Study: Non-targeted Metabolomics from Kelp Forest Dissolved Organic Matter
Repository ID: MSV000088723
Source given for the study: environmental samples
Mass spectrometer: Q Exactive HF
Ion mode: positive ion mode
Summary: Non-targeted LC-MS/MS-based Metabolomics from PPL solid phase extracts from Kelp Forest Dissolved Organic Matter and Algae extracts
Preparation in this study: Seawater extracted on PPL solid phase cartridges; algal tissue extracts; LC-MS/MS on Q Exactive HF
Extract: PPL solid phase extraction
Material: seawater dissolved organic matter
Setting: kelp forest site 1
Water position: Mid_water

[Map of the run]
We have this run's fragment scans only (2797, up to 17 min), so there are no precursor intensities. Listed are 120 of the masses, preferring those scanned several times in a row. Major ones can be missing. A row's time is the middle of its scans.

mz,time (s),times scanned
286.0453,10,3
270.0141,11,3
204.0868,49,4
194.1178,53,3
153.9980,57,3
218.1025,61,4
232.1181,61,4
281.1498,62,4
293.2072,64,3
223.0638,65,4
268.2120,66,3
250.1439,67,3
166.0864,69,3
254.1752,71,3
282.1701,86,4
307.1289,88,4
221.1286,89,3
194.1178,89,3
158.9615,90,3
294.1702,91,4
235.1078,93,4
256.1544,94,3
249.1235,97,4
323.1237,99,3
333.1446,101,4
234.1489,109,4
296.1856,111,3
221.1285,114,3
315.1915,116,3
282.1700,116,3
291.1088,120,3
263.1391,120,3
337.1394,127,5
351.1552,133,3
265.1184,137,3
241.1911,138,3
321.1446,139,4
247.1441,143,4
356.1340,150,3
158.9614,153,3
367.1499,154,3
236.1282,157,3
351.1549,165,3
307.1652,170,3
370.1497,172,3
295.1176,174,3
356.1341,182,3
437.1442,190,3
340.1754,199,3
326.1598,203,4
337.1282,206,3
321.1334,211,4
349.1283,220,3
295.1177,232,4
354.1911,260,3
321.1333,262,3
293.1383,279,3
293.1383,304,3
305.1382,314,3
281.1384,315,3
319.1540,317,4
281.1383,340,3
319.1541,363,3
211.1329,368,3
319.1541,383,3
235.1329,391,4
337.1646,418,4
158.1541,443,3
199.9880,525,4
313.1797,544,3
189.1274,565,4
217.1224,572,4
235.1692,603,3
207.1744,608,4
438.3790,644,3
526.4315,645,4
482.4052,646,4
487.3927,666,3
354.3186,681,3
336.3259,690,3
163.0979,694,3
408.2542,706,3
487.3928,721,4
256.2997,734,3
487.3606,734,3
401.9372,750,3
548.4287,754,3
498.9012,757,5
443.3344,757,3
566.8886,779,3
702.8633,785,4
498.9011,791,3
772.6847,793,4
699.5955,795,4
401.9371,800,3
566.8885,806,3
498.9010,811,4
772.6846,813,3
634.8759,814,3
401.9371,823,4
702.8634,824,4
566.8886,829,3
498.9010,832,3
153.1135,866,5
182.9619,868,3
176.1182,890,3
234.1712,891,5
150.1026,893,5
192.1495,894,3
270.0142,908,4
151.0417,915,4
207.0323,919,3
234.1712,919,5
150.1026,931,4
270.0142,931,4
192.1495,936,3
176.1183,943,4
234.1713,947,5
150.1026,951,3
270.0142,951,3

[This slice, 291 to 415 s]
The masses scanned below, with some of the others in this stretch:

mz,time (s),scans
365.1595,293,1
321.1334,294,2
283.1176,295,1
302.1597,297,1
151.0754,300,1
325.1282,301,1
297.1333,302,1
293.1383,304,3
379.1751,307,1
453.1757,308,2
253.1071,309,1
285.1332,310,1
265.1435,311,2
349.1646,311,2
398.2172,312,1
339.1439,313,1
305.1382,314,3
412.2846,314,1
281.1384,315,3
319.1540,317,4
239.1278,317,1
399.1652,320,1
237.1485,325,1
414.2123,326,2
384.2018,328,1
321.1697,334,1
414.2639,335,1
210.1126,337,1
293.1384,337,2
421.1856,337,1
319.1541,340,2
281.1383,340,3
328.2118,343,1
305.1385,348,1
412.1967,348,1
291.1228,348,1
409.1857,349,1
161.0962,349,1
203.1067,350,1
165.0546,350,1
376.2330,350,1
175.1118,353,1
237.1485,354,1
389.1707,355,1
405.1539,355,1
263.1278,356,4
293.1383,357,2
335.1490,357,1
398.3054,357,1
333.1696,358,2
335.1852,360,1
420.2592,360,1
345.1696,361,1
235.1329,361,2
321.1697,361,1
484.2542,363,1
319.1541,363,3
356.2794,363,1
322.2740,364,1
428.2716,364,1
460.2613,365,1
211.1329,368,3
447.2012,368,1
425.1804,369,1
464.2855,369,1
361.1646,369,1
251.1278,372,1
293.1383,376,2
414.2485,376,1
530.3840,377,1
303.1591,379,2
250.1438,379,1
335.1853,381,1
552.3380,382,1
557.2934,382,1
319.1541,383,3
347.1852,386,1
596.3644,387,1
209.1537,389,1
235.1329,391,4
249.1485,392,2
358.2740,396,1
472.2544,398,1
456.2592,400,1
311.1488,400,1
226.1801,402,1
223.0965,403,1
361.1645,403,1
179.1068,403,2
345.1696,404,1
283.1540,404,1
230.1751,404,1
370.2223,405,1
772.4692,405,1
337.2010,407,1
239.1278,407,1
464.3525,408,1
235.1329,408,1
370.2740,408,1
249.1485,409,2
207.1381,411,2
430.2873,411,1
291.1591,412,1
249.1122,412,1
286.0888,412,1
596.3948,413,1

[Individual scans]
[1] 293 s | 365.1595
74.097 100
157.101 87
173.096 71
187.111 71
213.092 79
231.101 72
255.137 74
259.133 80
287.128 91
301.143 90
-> Ion C19H25O7+, likely [M+H]+ of C19H24O7; structure open. Estimated probability 0.90.
Peak assignments:
m/z 157.101 C12H13+
m/z 173.096 C12H13O+ loss of C7H12O6
m/z 213.092 C14H13O2+ loss of C5H12O5
m/z 259.133 C16H19O3+ loss of C3H6O4
m/z 287.128 C17H19O4+ loss of C2H6O3

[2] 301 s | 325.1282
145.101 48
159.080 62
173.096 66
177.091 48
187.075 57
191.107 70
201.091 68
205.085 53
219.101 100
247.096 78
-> Ion C16H21O7+, likely [M+H]+ of C16H20O7; structure open. Estimated probability 0.81.
Peak assignments:
m/z 145.101 C11H13+ loss of C5H8O7
m/z 159.080 C11H11O+ loss of C5H10O6
m/z 173.096 C12H13O+ loss of C4H8O6
m/z 177.091 C11H13O2+ loss of C5H8O5
m/z 187.075 C12H11O2+ loss of C4H10O5
m/z 191.107 C12H15O2+ loss of C4H6O5
m/z 201.091 C13H13O2+ loss of C3H8O5
m/z 219.101 C13H15O3+ loss of C3H6O4
m/z 247.096 C14H15O4+ loss of C2H6O3

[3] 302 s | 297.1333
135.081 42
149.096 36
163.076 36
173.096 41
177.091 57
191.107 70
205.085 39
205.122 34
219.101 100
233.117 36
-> Ion C15H21O6+, likely [M+H]+ of C15H20O6; structure open. Estimated probability 0.78.
Peak assignments:
m/z 135.081 C9H11O+ loss of C6H10O5
m/z 149.096 C10H13O+ loss of C5H8O5
m/z 163.076 C10H11O2+ loss of C5H10O4
m/z 173.096 C12H13O+ loss of C3H8O5
m/z 177.091 C11H13O2+ loss of C4H8O4
m/z 191.107 C12H15O2+ loss of C3H6O4
m/z 233.117 C14H17O3+ loss of CH2O2 + H2O

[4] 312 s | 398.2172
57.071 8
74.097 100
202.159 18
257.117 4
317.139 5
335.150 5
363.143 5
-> Ranked ion formulas (unconfirmed): C20H32NO7+, score 0.71. If C20H32NO7+: peaks explained: 335.150 C18H23O6+, 317.139 C18H21O5+, 202.159 C14H20N+, 57.071 C4H9+.

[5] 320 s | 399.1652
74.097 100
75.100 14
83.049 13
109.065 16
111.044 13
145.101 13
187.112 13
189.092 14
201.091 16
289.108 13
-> Ion C19H27O9+, likely [M+H]+ of C19H26O9; structure open. Estimated probability 0.84.
Peak assignments:
m/z 83.049 C5H7O+
m/z 109.065 C7H9O+
m/z 111.044 C6H7O2+
m/z 145.101 C11H13+
m/z 187.112 C13H15O+
m/z 189.092 C12H13O2+
m/z 201.091 C13H13O2+ loss of C6H14O7
m/z 289.108 C16H17O5+

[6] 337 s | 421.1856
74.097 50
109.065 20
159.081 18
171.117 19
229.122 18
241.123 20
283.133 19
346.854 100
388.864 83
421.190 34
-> Ion C22H29O8+, likely [M+H]+ of C22H28O8; structure open. Estimated probability 0.87.
Peak assignments:
m/z 109.065 C7H9O+
m/z 159.081 C11H11O+
m/z 171.117 C13H15+
m/z 241.123 C16H17O2+ loss of C6H12O6
m/z 283.133 C18H19O3+ loss of C4H10O5
m/z 421.190 C22H29O8+ precursor

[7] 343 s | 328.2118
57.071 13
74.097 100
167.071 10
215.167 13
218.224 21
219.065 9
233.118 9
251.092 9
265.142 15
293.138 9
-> Best ion formula, uncertain: C17H30NO5+. Estimated probability 0.87.
Peak assignments:
m/z 57.071 C4H9+
m/z 74.097 C4H12N+
m/z 167.071 C9H11O3+ loss of C8H19NO2
m/z 215.167 C15H21N+•
m/z 233.118 C14H17O3+

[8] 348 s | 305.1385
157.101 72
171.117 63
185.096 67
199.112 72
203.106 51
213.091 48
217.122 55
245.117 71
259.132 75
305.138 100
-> Ion formula C17H21O5+; adduct and structure open. Estimated probability 1.00.
Peak assignments:
m/z 157.101 C12H13+ loss of C5H8O5
m/z 171.117 C13H15+ loss of C4H6O5
m/z 185.096 C13H13O+ loss of C4H8O4
m/z 199.112 C14H15O+ loss of C3H6O4
m/z 203.106 C13H15O2+ loss of C4H6O3
m/z 213.091 C14H13O2+ loss of C3H8O3
m/z 217.122 C14H17O2+ loss of C3H4O3
m/z 305.138 C17H21O5+ precursor

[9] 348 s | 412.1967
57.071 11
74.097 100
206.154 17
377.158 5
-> Best ion formula, uncertain: C20H30NO8+. Estimated probability 0.85.
Peak assignments:
m/z 57.071 C4H9+
m/z 206.154 C13H20NO+

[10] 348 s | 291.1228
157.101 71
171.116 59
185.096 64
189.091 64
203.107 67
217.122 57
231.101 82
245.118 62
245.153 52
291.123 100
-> Ion formula C16H19O5+; adduct and structure open. Estimated probability 1.00.
Peak assignments:
m/z 157.101 C12H13+ loss of C4H6O5
m/z 171.116 C13H15+ loss of C3H4O5
m/z 185.096 C13H13O+ loss of C3H6O4
m/z 189.091 C12H13O2+ loss of C4H6O3
m/z 203.107 C13H15O2+ loss of C3H4O3
m/z 217.122 C14H17O2+ loss of C2H2O3
m/z 245.118 C15H17O3+ loss of CH2O2
m/z 291.123 C16H19O5+ precursor

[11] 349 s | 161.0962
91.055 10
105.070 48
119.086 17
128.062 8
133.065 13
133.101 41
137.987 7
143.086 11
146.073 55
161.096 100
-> Ion formula C11H13O+; adduct and structure open. Estimated probability 1.00.
Peak assignments:
m/z 91.055 C7H7+ loss of C4H6O
m/z 105.070 C8H9+ loss of C3H4O
m/z 119.086 C9H11+ loss of C2H2O
m/z 128.062 C10H8+•
m/z 133.065 C9H9O+ loss of C2H4
m/z 133.101 C10H13+ loss of CO
m/z 143.086 C11H11+ loss of H2O
m/z 146.073 C10H10O+•
m/z 161.096 C11H13O+ precursor

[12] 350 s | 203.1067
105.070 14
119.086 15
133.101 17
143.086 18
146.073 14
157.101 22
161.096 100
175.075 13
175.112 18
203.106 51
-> Ion formula C13H15O2+; adduct and structure open. Estimated probability 1.00.
Peak assignments:
m/z 105.070 C8H9+ loss of C5H6O2
m/z 119.086 C9H11+ loss of C4H4O2
m/z 133.101 C10H13+ loss of C3H2O2
m/z 143.086 C11H11+ loss of C2H4O2
m/z 146.073 C10H10O+•
m/z 157.101 C12H13+ loss of CH2O2
m/z 161.096 C11H13O+ loss of C2H2O
m/z 175.075 C11H11O2+ loss of C2H4
m/z 175.112 C12H15O+ loss of CO
m/z 203.106 C13H15O2+ precursor

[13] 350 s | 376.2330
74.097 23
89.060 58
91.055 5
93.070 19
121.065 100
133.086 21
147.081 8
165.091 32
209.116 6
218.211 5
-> Ion formula C18H34NO7+; adduct and structure open. Estimated probability 1.00. Likely class: Phenol ethers.
Peak assignments:
m/z 89.060 C4H9O2+
m/z 91.055 C7H7+
m/z 93.070 C7H9+
m/z 121.065 C8H9O+
m/z 133.086 C6H13O3+
m/z 147.081 C10H11O+
m/z 165.091 C10H13O2+
m/z 218.211 C12H28NO2+ loss of C6H6O5

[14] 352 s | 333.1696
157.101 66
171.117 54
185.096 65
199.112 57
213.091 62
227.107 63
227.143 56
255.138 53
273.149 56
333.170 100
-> Ion formula C19H25O5+; adduct and structure open. Estimated probability 1.00.
Peak assignments:
m/z 157.101 C12H13+ loss of C7H12O5
m/z 171.117 C13H15+ loss of C6H10O5
m/z 185.096 C13H13O+ loss of C6H12O4
m/z 199.112 C14H15O+ loss of C5H10O4
m/z 213.091 C14H13O2+ loss of C5H12O3
m/z 227.107 C15H15O2+ loss of C4H10O3
m/z 227.143 C16H19O+ loss of C3H6O4
m/z 255.138 C17H19O2+ loss of C2H6O3
m/z 273.149 C17H21O3+ loss of C2H4O2
m/z 333.170 C19H25O5+ precursor

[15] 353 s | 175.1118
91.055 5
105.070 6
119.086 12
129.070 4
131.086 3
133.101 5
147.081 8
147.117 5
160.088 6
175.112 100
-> Ion formula C12H15O+; adduct and structure open. Estimated probability 1.00.
Peak assignments:
m/z 91.055 C7H7+ loss of C5H8O
m/z 105.070 C8H9+ loss of C4H6O
m/z 119.086 C9H11+ loss of C3H4O
m/z 129.070 C10H9+ loss of C2H6O
m/z 131.086 C10H11+ loss of C2H4O
m/z 133.101 C10H13+ loss of C2H2O
m/z 147.081 C10H11O+ loss of C2H4
m/z 147.117 C11H15+ loss of CO
m/z 160.088 C11H12O+•
m/z 175.112 C12H15O+ precursor

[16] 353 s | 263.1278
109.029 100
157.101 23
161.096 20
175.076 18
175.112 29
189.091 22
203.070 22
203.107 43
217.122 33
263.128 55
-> Ion formula C15H19O4+; adduct and structure open. Estimated probability 1.00.
Peak assignments:
m/z 109.029 C6H5O2+ loss of C9H14O2
m/z 157.101 C12H13+ loss of C3H6O4
m/z 161.096 C11H13O+ loss of C4H6O3
m/z 175.076 C11H11O2+ loss of C4H8O2
m/z 175.112 C12H15O+ loss of C3H4O3
m/z 189.091 C12H13O2+ loss of C3H6O2
m/z 203.070 C12H11O3+ loss of C3H8O
m/z 203.107 C13H15O2+ loss of C2H4O2
m/z 263.128 C15H19O4+ precursor

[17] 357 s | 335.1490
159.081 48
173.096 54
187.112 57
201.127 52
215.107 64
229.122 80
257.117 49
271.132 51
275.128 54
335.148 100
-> Ion formula C18H23O6+; adduct and structure open. Estimated probability 1.00.
Peak assignments:
m/z 159.081 C11H11O+ loss of C7H12O5
m/z 173.096 C12H13O+ loss of C6H10O5
m/z 187.112 C13H15O+ loss of C5H8O5
m/z 201.127 C14H17O+ loss of C4H6O5
m/z 215.107 C14H15O2+ loss of C4H8O4
m/z 275.128 C16H19O4+ loss of C2H4O2
m/z 335.148 C18H23O6+ precursor

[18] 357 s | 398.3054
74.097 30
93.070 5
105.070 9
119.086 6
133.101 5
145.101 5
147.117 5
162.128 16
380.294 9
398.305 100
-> Ion formula C26H40NO2+; adduct and structure open. Estimated probability 0.99.
Peak assignments:
m/z 74.097 C4H12N+
m/z 93.070 C7H9+
m/z 105.070 C8H9+
m/z 119.086 C9H11+
m/z 133.101 C10H13+
m/z 145.101 C11H13+
m/z 147.117 C11H15+
m/z 162.128 C11H16N+
m/z 398.305 C26H40NO2+ precursor

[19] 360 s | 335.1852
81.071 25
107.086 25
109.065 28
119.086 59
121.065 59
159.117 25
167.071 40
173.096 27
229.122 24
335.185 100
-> Ion formula C19H27O5+; adduct and structure open. Estimated probability 1.00.
Peak assignments:
m/z 81.071 C6H9+
m/z 107.086 C8H11+
m/z 109.065 C7H9O+
m/z 119.086 C9H11+
m/z 121.065 C8H9O+
m/z 159.117 C12H15+ loss of C7H12O5
m/z 167.071 C9H11O3+ loss of C10H16O2
m/z 173.096 C12H13O+ loss of C7H14O4
m/z 229.122 C15H17O2+ loss of C4H10O3
m/z 335.185 C19H27O5+ precursor

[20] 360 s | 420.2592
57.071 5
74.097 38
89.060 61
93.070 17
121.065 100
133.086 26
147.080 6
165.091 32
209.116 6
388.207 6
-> Ion formula C20H38NO8+; adduct and structure open. Estimated probability 0.99. Likely class: Phenol ethers.
Peak assignments:
m/z 57.071 C4H9+
m/z 89.060 C4H9O2+
m/z 93.070 C7H9+
m/z 121.065 C8H9O+
m/z 133.086 C6H13O3+
m/z 147.080 C10H11O+
m/z 165.091 C10H13O2+

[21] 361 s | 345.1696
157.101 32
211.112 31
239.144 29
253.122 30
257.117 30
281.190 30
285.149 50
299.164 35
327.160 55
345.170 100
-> Ion formula C20H25O5+; adduct and structure open. Estimated probability 1.00.
Peak assignments:
m/z 157.101 C12H13+ loss of C8H12O5
m/z 211.112 C15H15O+ loss of C5H10O4
m/z 239.144 C17H19O+ loss of C3H6O4
m/z 253.122 C17H17O2+ loss of C3H8O3
m/z 257.117 C16H17O3+ loss of C4H8O2
m/z 285.149 C18H21O3+ loss of C2H4O2
m/z 299.164 C19H23O3+ loss of CH2O2
m/z 327.160 C20H23O4+ loss of H2O
m/z 345.170 C20H25O5+ precursor

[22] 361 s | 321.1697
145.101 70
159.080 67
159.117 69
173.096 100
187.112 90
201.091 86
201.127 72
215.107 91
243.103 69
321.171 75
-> Ion formula C18H25O5+; adduct and structure open. Estimated probability 0.99.
Peak assignments:
m/z 145.101 C11H13+ loss of C7H12O5
m/z 159.080 C11H11O+ loss of C7H14O4
m/z 159.117 C12H15+ loss of C6H10O5
m/z 173.096 C12H13O+ loss of C6H12O4
m/z 187.112 C13H15O+ loss of C5H10O4
m/z 201.091 C13H13O2+ loss of C5H12O3
m/z 215.107 C14H15O2+ loss of C4H10O3
m/z 243.103 C15H15O3+
m/z 321.171 C18H25O5+ precursor

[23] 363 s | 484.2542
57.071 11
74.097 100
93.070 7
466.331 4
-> Ranked ion formulas (unconfirmed): C24H38NO9+, score 0.72. If C24H38NO9+: fragment formulas: 93.070 C7H9+, 57.071 C4H9+.

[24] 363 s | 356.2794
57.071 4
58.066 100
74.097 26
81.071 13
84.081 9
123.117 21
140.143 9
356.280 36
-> Ion C20H38NO4+, likely [M+H]+ of C20H37NO4; structure open. Estimated probability 0.98.
Peak assignments:
m/z 57.071 C4H9+
m/z 58.066 C3H8N+
m/z 74.097 C4H12N+
m/z 81.071 C6H9+
m/z 84.081 C5H10N+
m/z 123.117 C9H15+
m/z 140.143 C9H18N+
m/z 356.280 C20H38NO4+ precursor
Structure candidates for C20H37NO4 [M+H]+, most likely first:
0.11 COC(=O)CCCCCCCCC(=O)OC1CC(C)(C)NC(C)(C)C1 (in silico)
0.03 CCC(C)(CC(C)(C)C(=O)OC)C(=O)OC1CC(C)(C)NC(C)(C)C1
0.86 none of these

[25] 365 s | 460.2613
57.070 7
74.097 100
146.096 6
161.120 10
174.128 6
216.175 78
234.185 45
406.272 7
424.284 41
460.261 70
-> Low-mass fragments fit 174.128 C12H16N+, 74.097 C4H12N+, 57.070 C4H9+.

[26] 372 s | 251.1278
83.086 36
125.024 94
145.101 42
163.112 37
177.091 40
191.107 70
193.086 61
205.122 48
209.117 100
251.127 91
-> Ion formula C14H19O4+; adduct and structure open. Estimated probability 1.00.
Peak assignments:
m/z 83.086 C6H11+ loss of C8H8O4
m/z 125.024 C6H5O3+ loss of C8H14O
m/z 145.101 C11H13+ loss of C3H6O4
m/z 163.112 C11H15O+ loss of C3H4O3
m/z 177.091 C11H13O2+ loss of C3H6O2
m/z 191.107 C12H15O2+ loss of C2H4O2
m/z 193.086 C11H13O3+ loss of C3H6O
m/z 205.122 C13H17O2+ loss of CH2O2
m/z 251.127 C14H19O4+ precursor

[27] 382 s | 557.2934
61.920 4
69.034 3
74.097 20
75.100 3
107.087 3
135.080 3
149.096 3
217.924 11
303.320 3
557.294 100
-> Ion formula C26H46NaO11+; adduct and structure open. Another ion of the same compound would help confirm this.

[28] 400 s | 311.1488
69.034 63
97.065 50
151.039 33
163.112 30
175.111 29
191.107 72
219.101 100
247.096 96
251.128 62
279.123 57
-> Ion C16H23O6+, likely [M+H]+ of C16H22O6; structure open. Estimated probability 0.91.
Peak assignments:
m/z 69.034 C4H5O+
m/z 97.065 C6H9O+
m/z 151.039 C8H7O3+ loss of C8H16O3
m/z 163.112 C11H15O+ loss of C5H8O5
m/z 175.111 C12H15O+ loss of C4H8O5
m/z 191.107 C12H15O2+ loss of C4H8O4
m/z 219.101 C13H15O3+ loss of C3H8O3
m/z 247.096 C14H15O4+
m/z 251.128 C14H19O4+ loss of C2H4O2
m/z 279.123 C15H19O5+ loss of CH4O

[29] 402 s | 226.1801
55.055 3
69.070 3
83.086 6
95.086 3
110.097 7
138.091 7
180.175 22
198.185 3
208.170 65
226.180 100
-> Ion C13H24NO2+, likely [M+H]+ of C13H23NO2; structure open. Estimated probability 0.86.
Peak assignments:
m/z 55.055 C4H7+ loss of C9H17NO2
m/z 69.070 C5H9+ loss of C8H15NO2
m/z 83.086 C6H11+ loss of C7H13NO2
m/z 95.086 C7H11+ loss of C6H13NO2
m/z 110.097 C7H12N+ loss of C6H12O2
m/z 138.091 C8H12NO+ loss of C5H12O
m/z 180.175 C12H22N+ loss of CH2O2
m/z 198.185 C12H24NO+ loss of CO
m/z 208.170 C13H22NO+ loss of H2O
m/z 226.180 C13H24NO2+ precursor

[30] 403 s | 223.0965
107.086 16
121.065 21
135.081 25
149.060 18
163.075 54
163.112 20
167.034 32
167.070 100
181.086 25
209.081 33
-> Ion formula C12H15O4+; adduct and structure open. Estimated probability 1.00.
Peak assignments:
m/z 107.086 C8H11+ loss of C4H4O4
m/z 121.065 C8H9O+ loss of C4H6O3
m/z 135.081 C9H11O+ loss of C3H4O3
m/z 149.060 C9H9O2+ loss of C3H6O2
m/z 163.075 C10H11O2+ loss of C2H4O2
m/z 167.034 C8H7O4+ loss of C4H8
m/z 167.070 C9H11O3+ loss of C3H4O
m/z 181.086 C10H13O3+ loss of C2H2O
m/z 209.081 C11H13O4+ loss of CH2

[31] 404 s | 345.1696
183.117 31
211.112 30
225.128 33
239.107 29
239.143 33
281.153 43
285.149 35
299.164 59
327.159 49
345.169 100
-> Ion formula C20H25O5+; adduct and structure open. Estimated probability 1.00.
Peak assignments:
m/z 183.117 C14H15+ loss of C6H10O5
m/z 211.112 C15H15O+ loss of C5H10O4
m/z 225.128 C16H17O+ loss of C4H8O4
m/z 239.107 C16H15O2+ loss of C4H10O3
m/z 239.143 C17H19O+ loss of C3H6O4
m/z 285.149 C18H21O3+ loss of C2H4O2
m/z 299.164 C19H23O3+ loss of CH2O2
m/z 345.169 C20H25O5+ precursor

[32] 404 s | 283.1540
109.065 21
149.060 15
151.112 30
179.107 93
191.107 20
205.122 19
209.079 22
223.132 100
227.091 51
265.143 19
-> Ion C15H23O5+, likely [M+H]+ of C15H22O5; structure open. Estimated probability 0.92.
Peak assignments:
m/z 109.065 C7H9O+ loss of C8H14O4
m/z 149.060 C9H9O2+ loss of C6H14O3
m/z 151.112 C10H15O+ loss of C5H8O4
m/z 179.107 C11H15O2+ loss of C4H8O3
m/z 191.107 C12H15O2+ loss of C3H8O3
m/z 265.143 C15H21O4+ loss of H2O

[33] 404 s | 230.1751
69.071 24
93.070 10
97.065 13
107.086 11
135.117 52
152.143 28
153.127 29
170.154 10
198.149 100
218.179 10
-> Ion C12H24NO3+, likely [M+H]+ of C12H23NO3; structure open. Estimated probability 0.97. Likely class: Fatty Acyls.
Peak assignments:
m/z 69.071 C5H9+ loss of C7H15NO3
m/z 93.070 C7H9+
m/z 97.065 C6H9O+ loss of C6H15NO2
m/z 107.086 C8H11+
m/z 135.117 C10H15+
m/z 152.143 C10H18N+ loss of C2H6O3
m/z 153.127 C10H17O+ loss of C2H7NO2
m/z 170.154 C10H20NO+ loss of C2H4O2
m/z 198.149 C11H20NO2+ loss of CH4O

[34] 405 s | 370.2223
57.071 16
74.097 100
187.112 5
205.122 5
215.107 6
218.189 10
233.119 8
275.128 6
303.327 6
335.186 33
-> Ion formula C19H32NO6+; adduct and structure open. Estimated probability 0.99.
Peak assignments:
m/z 57.071 C4H9+
m/z 187.112 C13H15O+
m/z 205.122 C13H17O2+ loss of C6H15NO4
m/z 275.128 C16H19O4+
m/z 335.186 C19H27O5+ loss of H2O + NH3

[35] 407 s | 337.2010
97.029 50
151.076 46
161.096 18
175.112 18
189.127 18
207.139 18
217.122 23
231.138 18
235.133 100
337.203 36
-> Ion formula C19H29O5+; adduct and structure open. Estimated probability 0.99.
Peak assignments:
m/z 97.029 C5H5O2+
m/z 151.076 C9H11O2+ loss of C10H18O3
m/z 161.096 C11H13O+ loss of C8H16O4
m/z 175.112 C12H15O+ loss of C7H14O4
m/z 207.139 C13H19O2+ loss of C6H10O3
m/z 217.122 C14H17O2+ loss of C5H12O3
m/z 231.138 C15H19O2+ loss of C4H10O3
m/z 235.133 C14H19O3+ loss of C5H10O2
m/z 337.203 C19H29O5+ precursor

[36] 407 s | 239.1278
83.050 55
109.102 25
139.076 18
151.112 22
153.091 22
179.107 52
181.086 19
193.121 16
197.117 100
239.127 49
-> Ion C13H19O4+, likely [M+H]+ of C13H18O4; structure open. Estimated probability 0.96.
Peak assignments:
m/z 83.050 C5H7O+ loss of C8H12O3
m/z 109.102 C8H13+ loss of C5H6O4
m/z 139.076 C8H11O2+ loss of C5H8O2
m/z 151.112 C10H15O+ loss of C3H4O3
m/z 153.091 C9H13O2+ loss of C4H6O2
m/z 179.107 C11H15O2+ loss of C2H4O2
m/z 181.086 C10H13O3+ loss of C3H6O
m/z 197.117 C11H17O3+ loss of C2H2O
m/z 239.127 C13H19O4+ precursor

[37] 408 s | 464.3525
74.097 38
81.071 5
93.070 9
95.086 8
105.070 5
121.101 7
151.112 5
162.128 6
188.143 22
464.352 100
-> Best ion formula, uncertain: C31H46NO2+. Estimated probability 0.61.
Peak assignments:
m/z 74.097 C4H12N+
m/z 81.071 C6H9+
m/z 93.070 C7H9+
m/z 95.086 C7H11+
m/z 105.070 C8H9+
m/z 121.101 C9H13+
m/z 151.112 C10H15O+
m/z 162.128 C11H16N+
m/z 188.143 C13H18N+
m/z 464.352 C31H46NO2+ precursor

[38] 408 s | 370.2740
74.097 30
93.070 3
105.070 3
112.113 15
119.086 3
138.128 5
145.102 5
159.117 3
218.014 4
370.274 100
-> Ion formula C24H36NO2+; adduct and structure open. Estimated probability 0.99.
Peak assignments:
m/z 74.097 C4H12N+
m/z 93.070 C7H9+
m/z 105.070 C8H9+
m/z 112.113 C7H14N+
m/z 119.086 C9H11+
m/z 138.128 C9H16N+
m/z 145.102 C11H13+
m/z 159.117 C12H15+
m/z 370.274 C24H36NO2+ precursor

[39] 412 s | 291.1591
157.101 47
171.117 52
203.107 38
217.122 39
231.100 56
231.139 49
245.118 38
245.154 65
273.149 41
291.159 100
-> Ion formula C17H23O4+; adduct and structure open. Estimated probability 1.00.
Peak assignments:
m/z 157.101 C12H13+ loss of C5H10O4
m/z 171.117 C13H15+ loss of C4H8O4
m/z 203.107 C13H15O2+ loss of C4H8O2
m/z 231.139 C15H19O2+ loss of C2H4O2
m/z 245.118 C15H17O3+ loss of C2H6O
m/z 245.154 C16H21O2+ loss of CH2O2
m/z 273.149 C17H21O3+ loss of H2O
m/z 291.159 C17H23O4+ precursor

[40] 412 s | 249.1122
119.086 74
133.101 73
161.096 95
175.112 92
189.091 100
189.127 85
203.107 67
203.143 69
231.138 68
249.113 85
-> Ion formula C14H17O4+; adduct and structure open. Estimated probability 0.99.
Peak assignments:
m/z 119.086 C9H11+ loss of C5H6O4
m/z 133.101 C10H13+ loss of C4H4O4
m/z 161.096 C11H13O+ loss of C3H4O3
m/z 175.112 C12H15O+ loss of C2H2O3
m/z 189.091 C12H13O2+ loss of C2H4O2
m/z 203.107 C13H15O2+ loss of CH2O2
m/z 249.113 C14H17O4+ precursor

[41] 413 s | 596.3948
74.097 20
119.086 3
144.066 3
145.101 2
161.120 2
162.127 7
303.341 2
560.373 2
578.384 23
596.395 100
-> Ion formula C36H54NO6+; adduct and structure open. Estimated probability 0.96.
Peak assignments:
m/z 74.097 C4H12N+
m/z 119.086 C9H11+
m/z 144.066 C6H10NO3+
m/z 145.101 C11H13+
m/z 162.127 C11H16N+
m/z 560.373 C36H50NO4+ loss of 2 H2O
m/z 578.384 C36H52NO5+ loss of H2O
m/z 596.395 C36H54NO6+ precursor

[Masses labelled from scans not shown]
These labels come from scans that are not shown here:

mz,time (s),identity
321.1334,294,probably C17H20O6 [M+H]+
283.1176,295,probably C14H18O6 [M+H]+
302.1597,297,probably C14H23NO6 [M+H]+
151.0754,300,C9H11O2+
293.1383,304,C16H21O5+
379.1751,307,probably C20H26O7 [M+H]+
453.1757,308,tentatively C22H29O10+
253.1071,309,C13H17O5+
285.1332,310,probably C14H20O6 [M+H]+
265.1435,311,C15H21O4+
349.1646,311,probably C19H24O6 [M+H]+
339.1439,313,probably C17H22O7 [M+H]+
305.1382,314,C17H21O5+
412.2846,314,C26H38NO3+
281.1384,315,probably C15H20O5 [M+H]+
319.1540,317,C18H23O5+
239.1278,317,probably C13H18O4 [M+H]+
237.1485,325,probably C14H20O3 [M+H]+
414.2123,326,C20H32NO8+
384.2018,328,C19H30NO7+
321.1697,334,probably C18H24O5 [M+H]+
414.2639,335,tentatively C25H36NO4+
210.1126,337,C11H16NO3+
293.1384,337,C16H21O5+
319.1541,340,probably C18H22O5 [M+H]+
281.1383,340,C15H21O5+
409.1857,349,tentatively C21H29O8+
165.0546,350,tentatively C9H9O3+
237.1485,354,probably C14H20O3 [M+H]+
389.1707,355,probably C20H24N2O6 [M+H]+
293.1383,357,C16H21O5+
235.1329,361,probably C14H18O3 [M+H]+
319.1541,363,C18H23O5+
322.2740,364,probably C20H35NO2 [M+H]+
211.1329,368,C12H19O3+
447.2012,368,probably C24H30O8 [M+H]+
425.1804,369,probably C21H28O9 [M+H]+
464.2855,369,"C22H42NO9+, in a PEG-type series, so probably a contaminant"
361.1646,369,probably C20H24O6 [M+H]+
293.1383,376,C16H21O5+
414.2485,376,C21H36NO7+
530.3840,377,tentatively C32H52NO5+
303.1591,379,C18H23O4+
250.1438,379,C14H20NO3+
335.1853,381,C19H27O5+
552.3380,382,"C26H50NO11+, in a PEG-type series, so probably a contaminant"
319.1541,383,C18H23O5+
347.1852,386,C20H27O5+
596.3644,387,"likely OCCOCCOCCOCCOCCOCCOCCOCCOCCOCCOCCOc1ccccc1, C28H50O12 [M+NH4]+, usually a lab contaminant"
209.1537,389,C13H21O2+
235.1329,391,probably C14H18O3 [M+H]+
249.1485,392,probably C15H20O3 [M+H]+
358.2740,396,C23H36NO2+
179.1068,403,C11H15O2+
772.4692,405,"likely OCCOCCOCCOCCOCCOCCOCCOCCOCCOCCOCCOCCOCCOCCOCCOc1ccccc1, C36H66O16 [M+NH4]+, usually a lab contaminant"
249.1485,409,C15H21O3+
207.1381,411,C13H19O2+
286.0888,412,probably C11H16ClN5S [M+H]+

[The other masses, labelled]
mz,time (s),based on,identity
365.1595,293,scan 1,probably C19H24O7 [M+H]+
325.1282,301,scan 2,probably C16H20O7 [M+H]+
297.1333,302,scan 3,probably C15H20O6 [M+H]+
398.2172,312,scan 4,not assigned
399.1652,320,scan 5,probably C19H26O9 [M+H]+
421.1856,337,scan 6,probably C22H28O8 [M+H]+
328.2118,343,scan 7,tentatively C17H30NO5+
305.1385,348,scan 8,C17H21O5+
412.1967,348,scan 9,tentatively C20H30NO8+
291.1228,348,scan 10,C16H19O5+
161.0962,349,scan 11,C11H13O+
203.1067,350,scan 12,C13H15O2+
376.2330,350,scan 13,"C18H34NO7+, in a PEG-type series, so probably a contaminant"
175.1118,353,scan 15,C12H15O+
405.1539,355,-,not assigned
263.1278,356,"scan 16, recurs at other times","C15H19O4+ (perhaps background, or a peak's tail)"
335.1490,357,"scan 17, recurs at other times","C18H23O6+ (perhaps background, or a peak's tail)"
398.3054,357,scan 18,C26H40NO2+
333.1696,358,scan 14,C19H25O5+
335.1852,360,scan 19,C19H27O5+
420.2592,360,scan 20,"C20H38NO8+, in a PEG-type series, so probably a contaminant"
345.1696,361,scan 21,C20H25O5+
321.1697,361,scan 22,C18H25O5+
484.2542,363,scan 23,not assigned
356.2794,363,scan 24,probably C20H37NO4 [M+H]+
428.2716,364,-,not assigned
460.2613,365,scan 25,not assigned
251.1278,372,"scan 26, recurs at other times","C14H19O4+ (perhaps background, or a peak's tail)"
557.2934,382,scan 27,probably C26H46NaO11+
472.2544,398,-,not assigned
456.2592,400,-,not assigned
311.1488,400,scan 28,probably C16H22O6 [M+H]+
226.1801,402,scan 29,probably C13H23NO2 [M+H]+
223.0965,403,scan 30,C12H15O4+
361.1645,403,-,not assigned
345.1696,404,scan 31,C20H25O5+
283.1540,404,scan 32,probably C15H22O5 [M+H]+
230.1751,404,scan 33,probably C12H23NO3 [M+H]+
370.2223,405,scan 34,C19H32NO6+
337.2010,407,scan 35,C19H29O5+
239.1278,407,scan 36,probably C13H18O4 [M+H]+
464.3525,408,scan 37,tentatively C31H46NO2+
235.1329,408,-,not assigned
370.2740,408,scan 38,C24H36NO2+
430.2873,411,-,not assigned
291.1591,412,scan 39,C17H23O4+
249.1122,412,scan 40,C14H17O4+
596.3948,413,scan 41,C36H54NO6+